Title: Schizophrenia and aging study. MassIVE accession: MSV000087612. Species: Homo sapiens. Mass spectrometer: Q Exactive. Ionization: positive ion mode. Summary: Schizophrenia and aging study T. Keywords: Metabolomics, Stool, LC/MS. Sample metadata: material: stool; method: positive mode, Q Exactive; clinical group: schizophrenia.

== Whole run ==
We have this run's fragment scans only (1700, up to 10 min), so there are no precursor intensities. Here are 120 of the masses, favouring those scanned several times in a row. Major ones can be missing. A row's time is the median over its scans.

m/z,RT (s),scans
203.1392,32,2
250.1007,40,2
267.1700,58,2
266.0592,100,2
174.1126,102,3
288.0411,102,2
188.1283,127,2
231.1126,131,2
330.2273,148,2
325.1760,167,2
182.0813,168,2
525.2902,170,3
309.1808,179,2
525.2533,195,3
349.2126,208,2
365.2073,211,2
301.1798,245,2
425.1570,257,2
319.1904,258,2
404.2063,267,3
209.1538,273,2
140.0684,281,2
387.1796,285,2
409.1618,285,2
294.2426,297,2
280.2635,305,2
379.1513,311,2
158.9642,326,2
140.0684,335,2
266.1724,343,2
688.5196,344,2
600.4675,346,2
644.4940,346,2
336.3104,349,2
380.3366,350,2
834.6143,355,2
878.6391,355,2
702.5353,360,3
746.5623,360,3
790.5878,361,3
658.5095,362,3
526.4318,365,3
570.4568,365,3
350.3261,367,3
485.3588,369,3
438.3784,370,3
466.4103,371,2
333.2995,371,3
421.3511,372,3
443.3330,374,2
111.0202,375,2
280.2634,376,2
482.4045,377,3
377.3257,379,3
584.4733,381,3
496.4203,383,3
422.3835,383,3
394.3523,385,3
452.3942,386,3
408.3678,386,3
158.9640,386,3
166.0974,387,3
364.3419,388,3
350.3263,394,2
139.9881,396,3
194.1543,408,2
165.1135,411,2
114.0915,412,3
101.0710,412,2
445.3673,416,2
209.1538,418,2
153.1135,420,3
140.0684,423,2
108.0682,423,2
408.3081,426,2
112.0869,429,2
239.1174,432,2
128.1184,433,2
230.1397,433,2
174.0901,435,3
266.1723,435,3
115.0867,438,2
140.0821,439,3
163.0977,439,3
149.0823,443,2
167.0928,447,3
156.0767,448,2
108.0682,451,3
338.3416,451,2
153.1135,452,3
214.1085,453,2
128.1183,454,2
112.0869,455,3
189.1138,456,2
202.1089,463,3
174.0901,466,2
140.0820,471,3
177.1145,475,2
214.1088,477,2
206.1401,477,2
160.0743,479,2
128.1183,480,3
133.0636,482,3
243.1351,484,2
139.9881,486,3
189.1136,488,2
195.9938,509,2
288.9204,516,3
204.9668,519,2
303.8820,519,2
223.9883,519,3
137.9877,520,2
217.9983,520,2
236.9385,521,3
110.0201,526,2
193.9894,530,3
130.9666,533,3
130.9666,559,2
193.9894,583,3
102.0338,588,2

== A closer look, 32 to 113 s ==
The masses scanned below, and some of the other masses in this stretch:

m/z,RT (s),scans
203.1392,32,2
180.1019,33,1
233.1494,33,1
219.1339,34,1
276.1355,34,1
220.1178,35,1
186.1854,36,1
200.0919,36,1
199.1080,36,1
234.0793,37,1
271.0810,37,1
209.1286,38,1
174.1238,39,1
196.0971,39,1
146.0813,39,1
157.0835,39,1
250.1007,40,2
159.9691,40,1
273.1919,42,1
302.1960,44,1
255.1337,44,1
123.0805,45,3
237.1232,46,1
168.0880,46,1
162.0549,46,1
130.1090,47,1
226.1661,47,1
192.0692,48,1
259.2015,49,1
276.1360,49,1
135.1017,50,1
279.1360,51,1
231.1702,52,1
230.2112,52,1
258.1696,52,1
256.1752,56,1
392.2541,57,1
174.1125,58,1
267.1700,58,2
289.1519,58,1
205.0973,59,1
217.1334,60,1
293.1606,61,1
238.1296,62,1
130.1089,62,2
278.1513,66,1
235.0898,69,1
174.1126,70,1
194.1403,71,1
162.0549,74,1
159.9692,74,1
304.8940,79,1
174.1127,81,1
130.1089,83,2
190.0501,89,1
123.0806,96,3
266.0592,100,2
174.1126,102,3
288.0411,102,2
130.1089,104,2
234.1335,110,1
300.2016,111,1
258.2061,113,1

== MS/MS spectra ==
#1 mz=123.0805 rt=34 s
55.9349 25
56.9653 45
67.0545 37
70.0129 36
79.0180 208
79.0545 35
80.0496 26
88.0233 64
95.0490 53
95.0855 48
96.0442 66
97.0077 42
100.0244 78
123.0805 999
Ion C8H11O+, likely [M+H]+ of C8H10O; structure open.
Annotated peaks:
  123.0805 precursor
  95.0855 C7H11+ (loss of CO)
  95.0490 C6H7O+ (loss of C2H4)
  79.0545 C6H7+ (loss of C2H4O)
  79.0180 C5H3O+ (loss of C3H8)
  67.0545 C5H7+ (loss of C3H4O)

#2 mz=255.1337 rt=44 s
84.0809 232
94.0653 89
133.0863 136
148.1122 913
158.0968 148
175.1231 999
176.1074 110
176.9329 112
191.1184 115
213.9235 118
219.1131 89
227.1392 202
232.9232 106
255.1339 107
[M+H]+ of C12H18N2O4; best candidate, uncertain: pyrraline, NC(CCCCn1c(C=O)ccc1CO)C(=O)O.
Ranked candidates for C12H18N2O4 [M+H]+:
  pyrraline, NC(CCCCn1c(C=O)ccc1CO)C(=O)O (0.66)
  NC(CCCCc1cc(CO)[nH]c1C=O)C(=O)O (0.04)
  none of these (0.30)
Annotated peaks:
  255.1339 precursor
  227.1392 C11H19N2O3+ (loss of CO)
  219.1131 C12H15N2O2+ (loss of 2 H2O)
  191.1184 C11H15N2O+ (loss of CH2O2 + H2O)
  176.1074 C11H14NO+ (loss of CH5NO3)
  175.1231 C11H15N2+ (loss of CH4O4)
  158.0968 C11H12N+
  148.1122 C10H14N+
  133.0863 C6H13O3+
  94.0653 C6H8N+
  84.0809 C5H10N+

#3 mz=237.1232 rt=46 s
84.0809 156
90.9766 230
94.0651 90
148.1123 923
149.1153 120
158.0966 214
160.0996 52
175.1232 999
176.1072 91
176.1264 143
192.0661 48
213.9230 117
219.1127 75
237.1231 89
Elutes with scan 2, and the two masses fit one molecule, C12H18N2O4, as [M+H]+ there and [M+H-H2O]+ here. That would make the ion C12H17N2O3+.
Ranked candidates for C12H18N2O4 [M+H-H2O]+:
  pyrraline, NC(CCCCn1c(C=O)ccc1CO)C(=O)O (0.15)
  none of these (0.85)
Annotated peaks:
  237.1231 precursor
  219.1127 C12H15N2O2+ (loss of H2O)
  192.0661 C10H10NO3+ (loss of C2H7N)
  176.1072 C11H14NO+ (loss of CH3NO2)
  175.1232 C11H15N2+ (loss of CH2O3)
  158.0966 C11H12N+ (loss of CH5NO3)
  148.1123 C10H14N+ (loss of C2H3NO3)
  94.0651 C6H8N+
  84.0809 C5H10N+

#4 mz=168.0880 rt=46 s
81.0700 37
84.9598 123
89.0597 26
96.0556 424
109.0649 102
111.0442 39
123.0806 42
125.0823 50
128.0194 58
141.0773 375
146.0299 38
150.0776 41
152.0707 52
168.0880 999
Precursor loses HCN to 141.0773, HNCO to 125.0823. Candidate ion formulas, none certain: C6H10N5O+ 0.58. If right, neutral C6H9N5O, [M+H]+. Under C6H10N5O+: peaks explained: 150.0776 C6H8N5+, 141.0773 C5H9N4O+, 125.0823 C5H9N4+, 96.0556 C4H6N3+.

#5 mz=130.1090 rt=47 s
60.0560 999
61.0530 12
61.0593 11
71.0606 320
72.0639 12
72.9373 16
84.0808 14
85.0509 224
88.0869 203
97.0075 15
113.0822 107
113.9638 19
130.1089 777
Ion C4H12N5+, likely [M+H]+ of C4H11N5; structure open. Class: Organonitrogen compounds.
Annotated peaks:
  130.1089 precursor
  113.0822 C4H9N4+ (loss of NH3)
  88.0869 C3H10N3+ (loss of CH2N2)
  71.0606 C3H7N2+ (loss of CH5N3)

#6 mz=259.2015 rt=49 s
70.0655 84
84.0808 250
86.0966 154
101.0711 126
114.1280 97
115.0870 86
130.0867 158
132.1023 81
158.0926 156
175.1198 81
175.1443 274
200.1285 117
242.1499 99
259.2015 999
Ion C13H27N2O3+, likely [M+H]+ of C13H26N2O3; structure open.
Ranked candidates for C13H26N2O3 [M+H]+:
  6-(dimethylamino)-2-(pentanoylamino)hexanoic acid, CCCCC(=O)NC(CCCCN(C)C)C(=O)O (0.09)
  CC(C)CC(=O)NCCCC(NC(C)C)C(=O)O (0.05)
  none of these (0.86)
Annotated peaks:
  259.2015 precursor
  200.1285 C10H18NO3+ (loss of C3H9N)
  175.1443 C8H19N2O2+ (loss of C5H8O)
  132.1023 C6H14NO2+
  130.0867 C6H12NO2+
  115.0870 C5H11N2O+
  114.1280 C7H16N+
  101.0711 C4H9N2O+
  86.0966 C5H12N+
  84.0808 C5H10N+
  70.0655 C4H8N+

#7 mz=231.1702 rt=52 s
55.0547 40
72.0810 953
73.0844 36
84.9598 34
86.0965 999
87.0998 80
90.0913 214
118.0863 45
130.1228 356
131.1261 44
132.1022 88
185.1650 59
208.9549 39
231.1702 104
C11H22N2O3, [M+H]+: ValylIsoleucine or an isomer (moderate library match). CCC(C)C(NC(=O)C(N)C(C)C)C(=O)O Ambiguous: Leucylvaline (CC(C)CC(N)C(=O)NC(C(=O)O)C(C)C) fits too.
Annotated peaks:
  231.1702 precursor
  185.1650 C10H21N2O+ (loss of CH2O2)
  132.1022 C6H14NO2+ (loss of C5H9NO)
  86.0965 C5H12N+
  72.0810 C4H10N+
  55.0547 C4H7+

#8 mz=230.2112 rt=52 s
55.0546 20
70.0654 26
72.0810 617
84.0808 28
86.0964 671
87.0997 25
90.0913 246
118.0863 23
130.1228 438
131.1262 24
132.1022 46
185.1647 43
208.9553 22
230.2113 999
Ion C13H28NO2+, likely [M+H]+ of C13H27NO2; structure open.
Ranked candidates for C13H27NO2 [M+H]+:
  1-(2-hydroxybutyl)-2,2,6,6-tetramethylpiperidin-4-ol, CCC(O)CN1C(C)(C)CC(O)CC1(C)C (0.06)
  CC(C)(O)CN1C(C)(C)CC(O)CC1(C)C (0.04)
  none of these (0.90)
Annotated peaks:
  230.2113 precursor
  132.1022 C6H14NO2+ (loss of C7H14)
  130.1228 C7H16NO+
  90.0913 C4H12NO+
  86.0964 C5H12N+
  84.0808 C5H10N+
  72.0810 C4H10N+

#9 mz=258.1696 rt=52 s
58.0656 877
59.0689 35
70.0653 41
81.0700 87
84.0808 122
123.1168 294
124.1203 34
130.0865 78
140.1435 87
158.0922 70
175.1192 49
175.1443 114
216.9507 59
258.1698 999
Ion C13H24NO4+, likely [M+H]+ of C13H23NO4; structure open.
Ranked candidates for C13H23NO4 [M+H]+:
  4-oxo-4-(2,2,6,6-tetramethylpiperidin-4-yl)oxybutanoic acid, CC1(C)CC(OC(=O)CCC(=O)O)CC(C)(C)N1 (0.39)
  COC(=O)CC(=O)OC1CC(C)(C)NC(C)(C)C1 (0.07)
  none of these (0.54)
Annotated peaks:
  258.1698 precursor
  140.1435 C9H18N+
  130.0865 C6H12NO2+
  123.1168 C9H15+
  84.0808 C5H10N+
  81.0700 C6H9+
  70.0653 C4H8N+
  58.0656 C3H8N+

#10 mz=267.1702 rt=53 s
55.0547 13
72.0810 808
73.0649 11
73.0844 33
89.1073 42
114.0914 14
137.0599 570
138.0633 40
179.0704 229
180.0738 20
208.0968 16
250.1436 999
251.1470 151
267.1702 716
[M+H]+ of C14H22N2O3, probably COc1cc(CCC(=O)NCCCCN)ccc1O.
Ranked candidates for C14H22N2O3 [M+H]+:
  COc1cc(CCC(=O)NCCCCN)ccc1O (0.77)
  none of these (0.23)
Annotated peaks:
  267.1702 precursor
  250.1436 C14H20NO3+ (loss of NH3)
  179.0704 C10H11O3+ (loss of C4H12N2)
  137.0599 C8H9O2+
  89.1073 C4H13N2+
  72.0810 C4H10N+

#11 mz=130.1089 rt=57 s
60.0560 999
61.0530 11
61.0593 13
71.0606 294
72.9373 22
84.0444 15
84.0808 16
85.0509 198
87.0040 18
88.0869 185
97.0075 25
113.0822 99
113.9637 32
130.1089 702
Ion C4H12N5+, likely [M+H]+ of C4H11N5; structure open.
Annotated peaks:
  130.1089 precursor
  113.0822 C4H9N4+ (loss of NH3)
  88.0869 C3H10N3+ (loss of CH2N2)
  71.0606 C3H7N2+ (loss of CH5N3)

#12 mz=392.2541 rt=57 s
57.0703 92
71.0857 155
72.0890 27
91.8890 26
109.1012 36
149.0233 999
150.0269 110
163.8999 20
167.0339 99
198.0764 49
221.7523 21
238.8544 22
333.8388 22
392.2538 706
Ion formula probably C21H34N3O4+. The call may need more than this one scan.
Ranked candidates for C21H33N3O4 [M+H]+:
  CC(C)(C)C(=O)Nc1cc(NC(=O)C(C)(C)C)c(O)c(NC(=O)C(C)(C)C)c1 (in silico) (0.11)
  none of these (0.89)
Annotated peaks:
  392.2538 precursor
  198.0764 C9H12NO4+
  167.0339 C8H7O4+
  149.0233 C8H5O3+
  71.0857 C5H11+
  57.0703 C4H9+

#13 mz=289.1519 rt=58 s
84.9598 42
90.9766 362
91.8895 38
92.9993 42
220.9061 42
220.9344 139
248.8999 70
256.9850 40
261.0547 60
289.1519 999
Appears at about the same time as scan 10, and the two masses fit one molecule, C14H22N2O3, as [M+H]+ there and [M+Na]+ here. Without that clue: Reads as inorganic or metal-containing ion.

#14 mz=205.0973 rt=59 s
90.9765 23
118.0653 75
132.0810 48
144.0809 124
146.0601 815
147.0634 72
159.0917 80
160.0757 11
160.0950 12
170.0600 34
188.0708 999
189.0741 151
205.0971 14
Neutral formula C11H12N2O2 ([M+H]+); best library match Tryptophan, SMILES c12ccccc1[nH]cc2CC(N)C(=O)O. Alternative with the same formula: O=C(O)CNCc1c[nH]c2ccccc12.
Annotated peaks:
  205.0971 precursor
  188.0708 C11H10NO2+ (loss of NH3)
  170.0600 C11H8NO+ (loss of H2O + NH3)
  160.0757 C10H10NO+ (loss of CH3NO)
  159.0917 C10H11N2+ (loss of CH2O2)
  146.0601 C9H8NO+ (loss of C2H5NO)
  144.0809 C10H10N+ (loss of CH3NO2)
  132.0810 C9H10N+ (loss of C2H3NO2)
  118.0653 C8H8N+ (loss of C3H5NO2)

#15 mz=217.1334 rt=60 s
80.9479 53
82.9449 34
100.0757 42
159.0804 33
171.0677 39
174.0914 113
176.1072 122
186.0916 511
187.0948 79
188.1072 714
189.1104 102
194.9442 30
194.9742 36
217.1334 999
Ion C13H17N2O+, likely [M+H]+ of C13H16N2O; structure open.
Ranked candidates for C13H16N2O [M+H]+:
  CC1c2c(O)ccc3[nH]cc(c23)CCN1C (0.33)
  COc1ccc2[nH]cc3c2c1CN(C)CC3 (in silico) (0.04)
  none of these (0.63)
Annotated peaks:
  217.1334 precursor
  188.1072 C12H14NO+ (loss of CH3N)
  186.0916 C12H12NO+ (loss of CH5N)
  176.1072 C11H14NO+ (loss of C2H3N)
  174.0914 C11H12NO+ (loss of C2H5N)
  159.0804 C11H11O+ (loss of C2H6N2)
  100.0757 C5H10NO+

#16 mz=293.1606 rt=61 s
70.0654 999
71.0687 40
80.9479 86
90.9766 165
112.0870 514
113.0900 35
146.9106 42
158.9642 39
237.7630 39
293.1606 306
Low-mass fragments fit 112.0870 C5H10N3+, 70.0654 C4H8N+. Candidate ion formulas, none certain: C14H21N4O3+ 0.10.

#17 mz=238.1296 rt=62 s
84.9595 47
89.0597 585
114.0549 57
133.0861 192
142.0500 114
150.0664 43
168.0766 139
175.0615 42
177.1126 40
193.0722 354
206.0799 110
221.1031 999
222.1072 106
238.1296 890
Level 4: C10H16N5O2+.
Annotated peaks:
  238.1296 precursor
  221.1031 C10H13N4O2+ (loss of NH3)
  206.0799 C9H10N4O2+•
  193.0722 C8H9N4O2+ (loss of C2H7N)
  175.0615 C8H7N4O+
  168.0766 C7H10N3O2+ (loss of C3H6N2)
  150.0664 C7H8N3O+ (loss of C3H8N2O)
  114.0549 C5H8NO2+

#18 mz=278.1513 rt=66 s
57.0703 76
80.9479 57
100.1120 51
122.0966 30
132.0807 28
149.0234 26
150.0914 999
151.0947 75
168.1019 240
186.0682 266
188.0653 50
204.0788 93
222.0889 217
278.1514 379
Precursor loses C4H8 to 222.0889. Low-mass fragments fit 150.0914 C9H12NO+, 100.1120 C6H14N+, 57.0703 C4H9+. Candidate ion formulas, none certain: C12H25NO4P+ 0.22.

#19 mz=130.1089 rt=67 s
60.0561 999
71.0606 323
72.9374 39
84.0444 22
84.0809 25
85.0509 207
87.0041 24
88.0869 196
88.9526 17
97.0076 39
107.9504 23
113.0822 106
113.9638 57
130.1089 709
Ion C4H12N5+, likely [M+H]+ of C4H11N5; structure open.
Annotated peaks:
  130.1089 precursor
  113.0822 C4H9N4+ (loss of NH3)
  88.0869 C3H10N3+ (loss of CH2N2)
  71.0606 C3H7N2+ (loss of CH5N3)

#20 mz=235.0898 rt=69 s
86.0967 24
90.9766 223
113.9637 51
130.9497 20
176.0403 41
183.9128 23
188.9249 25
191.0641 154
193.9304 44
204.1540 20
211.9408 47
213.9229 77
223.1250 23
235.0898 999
Unknown.

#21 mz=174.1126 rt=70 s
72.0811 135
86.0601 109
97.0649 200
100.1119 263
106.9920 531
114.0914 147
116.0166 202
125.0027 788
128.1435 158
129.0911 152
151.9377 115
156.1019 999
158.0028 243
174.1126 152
Composition C8H16NO3+; not identified further.
Annotated peaks:
  174.1126 precursor
  156.1019 C8H14NO2+ (loss of H2O)
  129.0911 C7H13O2+ (loss of CH3NO)
  114.0914 C6H12NO+ (loss of C2H4O2)
  100.1119 C6H14N+ (loss of C2H2O3)
  97.0649 C6H9O+ (loss of C2H7NO2)
  86.0601 C4H8NO+ (loss of C4H8O2)
  72.0811 C4H10N+

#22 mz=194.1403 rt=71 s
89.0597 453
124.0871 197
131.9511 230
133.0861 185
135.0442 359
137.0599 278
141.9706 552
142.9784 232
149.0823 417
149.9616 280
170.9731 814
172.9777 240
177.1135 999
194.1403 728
Precursor loses NH3 to 177.1135, C2H7N to 149.0823. Low-mass fragments fit 149.0823 C7H9N4+, 133.0861 C6H13O3+, 124.0871 C6H10N3+, 89.0597 C4H9O2+.

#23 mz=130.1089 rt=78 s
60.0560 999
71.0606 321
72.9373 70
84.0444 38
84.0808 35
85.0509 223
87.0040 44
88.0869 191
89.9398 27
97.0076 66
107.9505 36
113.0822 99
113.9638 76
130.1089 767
Ion C4H12N5+, likely [M+H]+ of C4H11N5; structure open.
Annotated peaks:
  130.1089 precursor
  113.0822 C4H9N4+ (loss of NH3)
  88.0869 C3H10N3+ (loss of CH2N2)
  71.0606 C3H7N2+ (loss of CH5N3)

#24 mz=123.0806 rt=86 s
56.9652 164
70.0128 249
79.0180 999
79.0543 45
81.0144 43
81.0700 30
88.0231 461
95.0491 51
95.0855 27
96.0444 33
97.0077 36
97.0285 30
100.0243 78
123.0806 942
Ion C8H11O+, likely [M+H]+ of C8H10O; structure open.
Annotated peaks:
  123.0806 precursor
  95.0491 C6H7O+ (loss of C2H4)
  79.0543 C6H7+ (loss of C2H4O)
  79.0180 C5H3O+ (loss of C3H8)

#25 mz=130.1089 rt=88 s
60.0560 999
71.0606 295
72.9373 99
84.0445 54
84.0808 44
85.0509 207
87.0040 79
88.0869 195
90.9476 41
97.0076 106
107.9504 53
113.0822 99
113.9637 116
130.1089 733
Ion C4H12N5+, likely [M+H]+ of C4H11N5; structure open.
Annotated peaks:
  130.1089 precursor
  113.0822 C4H9N4+ (loss of NH3)
  88.0869 C3H10N3+ (loss of CH2N2)
  71.0606 C3H7N2+ (loss of CH5N3)

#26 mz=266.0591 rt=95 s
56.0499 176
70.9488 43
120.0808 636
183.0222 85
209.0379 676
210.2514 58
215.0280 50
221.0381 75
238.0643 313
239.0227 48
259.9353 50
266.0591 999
Ion C11H12N3O3S+, likely [M+H]+ of C11H11N3O3S; structure open.
Ranked candidates for C11H11N3O3S [M+H]+:
  4-(1,1-dioxo-1,2-benzothiazol-3-yl)piperazin-2-one, O=C1CN(C2=NS(=O)(=O)c3ccccc32)CCN1 (0.31)
  none of these (0.69)
Annotated peaks:
  266.0591 precursor
  238.0643 C10H12N3O2S+ (loss of CO)
  221.0381 C10H9N2O2S+ (loss of CH3NO)
  209.0379 C9H9N2O2S+ (loss of C2H3NO)
  183.0222 C7H7N2O2S+ (loss of C4H5NO)
  120.0808 C8H10N+
  56.0499 C3H6N+

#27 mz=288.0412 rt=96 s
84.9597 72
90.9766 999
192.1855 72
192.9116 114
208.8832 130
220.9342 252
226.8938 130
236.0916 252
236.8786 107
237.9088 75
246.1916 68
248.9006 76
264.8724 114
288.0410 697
Comes out with scan 26, and the two masses fit one molecule, C11H11N3O3S, as [M+H]+ there and [M+Na]+ here. The ion is then C11H11N3NaO3S+.

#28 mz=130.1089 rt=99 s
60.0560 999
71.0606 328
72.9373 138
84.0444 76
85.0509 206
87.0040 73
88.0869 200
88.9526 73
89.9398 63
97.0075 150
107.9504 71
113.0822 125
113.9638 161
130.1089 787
Ion C4H12N5+, likely [M+H]+ of C4H11N5; structure open.
Annotated peaks:
  130.1089 precursor
  113.0822 C4H9N4+ (loss of NH3)
  88.0869 C3H10N3+ (loss of CH2N2)
  71.0606 C3H7N2+ (loss of CH5N3)

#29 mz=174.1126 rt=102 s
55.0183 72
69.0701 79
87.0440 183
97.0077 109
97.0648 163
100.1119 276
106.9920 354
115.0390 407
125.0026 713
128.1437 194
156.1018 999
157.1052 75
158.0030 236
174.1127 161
Composition C8H16NO3+; not identified further.
Annotated peaks:
  174.1127 precursor
  156.1018 C8H14NO2+ (loss of H2O)
  115.0390 C5H7O3+ (loss of C3H9N)
  100.1119 C6H14N+ (loss of C2H2O3)
  97.0648 C6H9O+ (loss of C2H7NO2)
  87.0440 C4H7O2+ (loss of C4H9NO)
  69.0701 C5H9+
  55.0183 C3H3O+

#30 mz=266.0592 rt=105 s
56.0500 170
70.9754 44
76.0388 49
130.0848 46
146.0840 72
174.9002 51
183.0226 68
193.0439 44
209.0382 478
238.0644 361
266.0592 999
Ion C11H12N3O3S+, likely [M+H]+ of C11H11N3O3S; structure open.
Ranked candidates for C11H11N3O3S [M+H]+:
  4-(1,1-dioxo-1,2-benzothiazol-3-yl)piperazin-2-one, O=C1CN(C2=NS(=O)(=O)c3ccccc32)CCN1 (0.11)
  none of these (0.89)
Annotated peaks:
  266.0592 precursor
  238.0644 C10H12N3O2S+ (loss of CO)
  209.0382 C9H9N2O2S+ (loss of C2H3NO)
  193.0439 C9H9N2OS+ (loss of C2H3NO2)
  183.0226 C7H7N2O2S+ (loss of C4H5NO)
  146.0840 C9H10N2+•
  76.0388 C2H6NO2+
  56.0500 C3H6N+

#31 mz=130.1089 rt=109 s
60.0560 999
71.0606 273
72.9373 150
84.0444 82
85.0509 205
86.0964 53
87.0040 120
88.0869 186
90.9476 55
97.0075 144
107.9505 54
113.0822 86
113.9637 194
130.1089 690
Ion C4H12N5+, likely [M+H]+ of C4H11N5; structure open.
Annotated peaks:
  130.1089 precursor
  113.0822 C4H9N4+ (loss of NH3)
  88.0869 C3H10N3+ (loss of CH2N2)
  71.0606 C3H7N2+ (loss of CH5N3)

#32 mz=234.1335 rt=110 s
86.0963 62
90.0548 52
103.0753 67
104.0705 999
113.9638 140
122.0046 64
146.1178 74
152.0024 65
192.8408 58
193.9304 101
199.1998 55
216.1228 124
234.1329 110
Ion C10H20NO5+, likely [M+H]+ of C10H19NO5; structure open.
Ranked candidates for C10H19NO5 [M+H]+:
  Methyl pantothenate, COC(=O)CCNC(=O)C(O)C(C)(C)CO (0.24)
  Hopantenic acid, CC(C)(CO)C(O)C(=O)NCCCC(=O)O (0.03)
  none of these (0.73)
Annotated peaks:
  234.1329 precursor
  216.1228 C10H18NO4+ (loss of H2O)
  146.1178 C7H16NO2+ (loss of C3H4O3)
  104.0705 C4H10NO2+
  103.0753 C5H11O2+
  90.0548 C3H8NO2+
  86.0963 C5H12N+

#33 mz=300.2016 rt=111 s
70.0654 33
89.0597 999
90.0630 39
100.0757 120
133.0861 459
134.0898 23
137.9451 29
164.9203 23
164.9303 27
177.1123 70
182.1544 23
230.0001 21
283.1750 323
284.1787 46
[M+NH4]+ of C12H26O7: Hexaethylene glycol, OCCOCCOCCOCCOCCOCCO. Class: Organooxygen compounds.
Ranked candidates for C12H26O7 [M+NH4]+:
  Hexaethylene glycol, OCCOCCOCCOCCOCCOCCO (0.92)
  none of these (0.08)
Annotated peaks:
  283.1750 C12H27O7+ (loss of NH3)
  133.0861 C6H13O3+
  89.0597 C4H9O2+

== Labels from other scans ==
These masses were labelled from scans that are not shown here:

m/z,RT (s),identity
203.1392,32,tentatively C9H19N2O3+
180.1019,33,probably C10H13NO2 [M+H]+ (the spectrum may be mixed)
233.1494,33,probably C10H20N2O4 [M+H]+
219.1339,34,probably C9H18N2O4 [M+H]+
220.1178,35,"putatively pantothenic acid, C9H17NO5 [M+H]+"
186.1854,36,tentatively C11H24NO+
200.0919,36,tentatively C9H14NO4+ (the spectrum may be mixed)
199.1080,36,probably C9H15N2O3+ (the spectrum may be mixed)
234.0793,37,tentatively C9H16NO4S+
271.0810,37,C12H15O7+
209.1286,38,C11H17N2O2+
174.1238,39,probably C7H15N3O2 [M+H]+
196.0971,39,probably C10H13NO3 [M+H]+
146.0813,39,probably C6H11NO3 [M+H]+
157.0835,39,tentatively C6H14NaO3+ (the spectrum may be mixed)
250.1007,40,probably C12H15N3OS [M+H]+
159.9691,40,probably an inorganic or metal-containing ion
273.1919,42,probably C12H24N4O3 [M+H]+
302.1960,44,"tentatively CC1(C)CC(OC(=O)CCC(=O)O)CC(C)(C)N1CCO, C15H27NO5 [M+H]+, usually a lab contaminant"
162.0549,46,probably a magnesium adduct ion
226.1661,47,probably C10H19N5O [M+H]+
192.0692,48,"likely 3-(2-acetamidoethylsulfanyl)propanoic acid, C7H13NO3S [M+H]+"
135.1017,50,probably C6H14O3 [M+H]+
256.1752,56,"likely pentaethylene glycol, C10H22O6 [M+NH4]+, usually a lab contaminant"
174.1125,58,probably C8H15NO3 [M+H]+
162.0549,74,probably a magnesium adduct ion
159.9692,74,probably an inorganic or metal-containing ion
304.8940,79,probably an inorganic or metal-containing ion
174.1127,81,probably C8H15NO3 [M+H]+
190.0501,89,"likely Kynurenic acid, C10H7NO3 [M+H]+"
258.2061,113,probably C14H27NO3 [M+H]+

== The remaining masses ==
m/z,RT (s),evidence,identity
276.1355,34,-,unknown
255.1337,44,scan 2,"tentatively pyrraline, C12H18N2O4 [M+H]+"
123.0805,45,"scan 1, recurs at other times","probably C8H10O [M+H]+ (perhaps background, or a peak's tail)"
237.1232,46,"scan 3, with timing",probably [M+H-H2O]+ of the molecule that gives 255.1337 (tentatively pyrraline)
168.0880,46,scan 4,unknown
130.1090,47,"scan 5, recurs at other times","probably C4H11N5 [M+H]+ (perhaps background, or a peak's tail)"
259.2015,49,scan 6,probably C13H26N2O3 [M+H]+
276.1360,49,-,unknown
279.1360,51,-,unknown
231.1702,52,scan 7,"tentatively ValylIsoleucine or an isomer, C11H22N2O3 [M+H]+"
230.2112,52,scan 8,probably C13H27NO2 [M+H]+
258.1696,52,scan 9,probably C13H23NO4 [M+H]+
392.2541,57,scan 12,tentatively C21H34N3O4+
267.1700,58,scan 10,"likely COc1cc(CCC(=O)NCCCCN)ccc1O, C14H22N2O3 [M+H]+"
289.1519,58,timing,probably [M+Na]+ of the molecule that gives 267.1700 (likely COc1cc(CCC(=O)NCCCCN)ccc1O)
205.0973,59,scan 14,"putatively Tryptophan or an isomer, C11H12N2O2 [M+H]+"
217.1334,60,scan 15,probably C13H16N2O [M+H]+
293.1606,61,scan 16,unknown
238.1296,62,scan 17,C10H16N5O2+
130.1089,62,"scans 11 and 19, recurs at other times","probably C4H11N5 [M+H]+ (perhaps background, or a peak's tail)"
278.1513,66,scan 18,unknown
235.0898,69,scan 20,unknown
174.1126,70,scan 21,C8H16NO3+
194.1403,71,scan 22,unknown
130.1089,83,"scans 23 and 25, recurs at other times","probably C4H11N5 [M+H]+ (perhaps background, or a peak's tail)"
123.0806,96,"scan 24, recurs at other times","probably C8H10O [M+H]+ (perhaps background, or a peak's tail)"
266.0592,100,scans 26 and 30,probably C11H11N3O3S [M+H]+
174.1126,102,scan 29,C8H16NO3+
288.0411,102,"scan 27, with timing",probably [M+Na]+ of the molecule that gives 266.0592 (C11H11N3O3S)
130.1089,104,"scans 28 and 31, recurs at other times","probably C4H11N5 [M+H]+ (perhaps background, or a peak's tail)"
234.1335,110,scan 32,probably C10H19NO5 [M+H]+
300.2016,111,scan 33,"Hexaethylene glycol, C12H26O7 [M+NH4]+, usually a lab contaminant"

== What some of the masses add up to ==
- At 44 s, 2 masses probably come from one molecule, tentatively pyrraline (C12H18N2O4): 255.1337 [M+H]+ and 237.1232 [M+H-H2O]+.
- At 58 s, 2 masses probably come from one molecule, likely COc1cc(CCC(=O)NCCCCN)ccc1O (C14H22N2O3): 267.1700 [M+H]+ and 289.1519 [M+Na]+.
- At 100 s, 2 masses probably come from one molecule, C11H11N3O3S: 266.0592 [M+H]+ and 288.0411 [M+Na]+.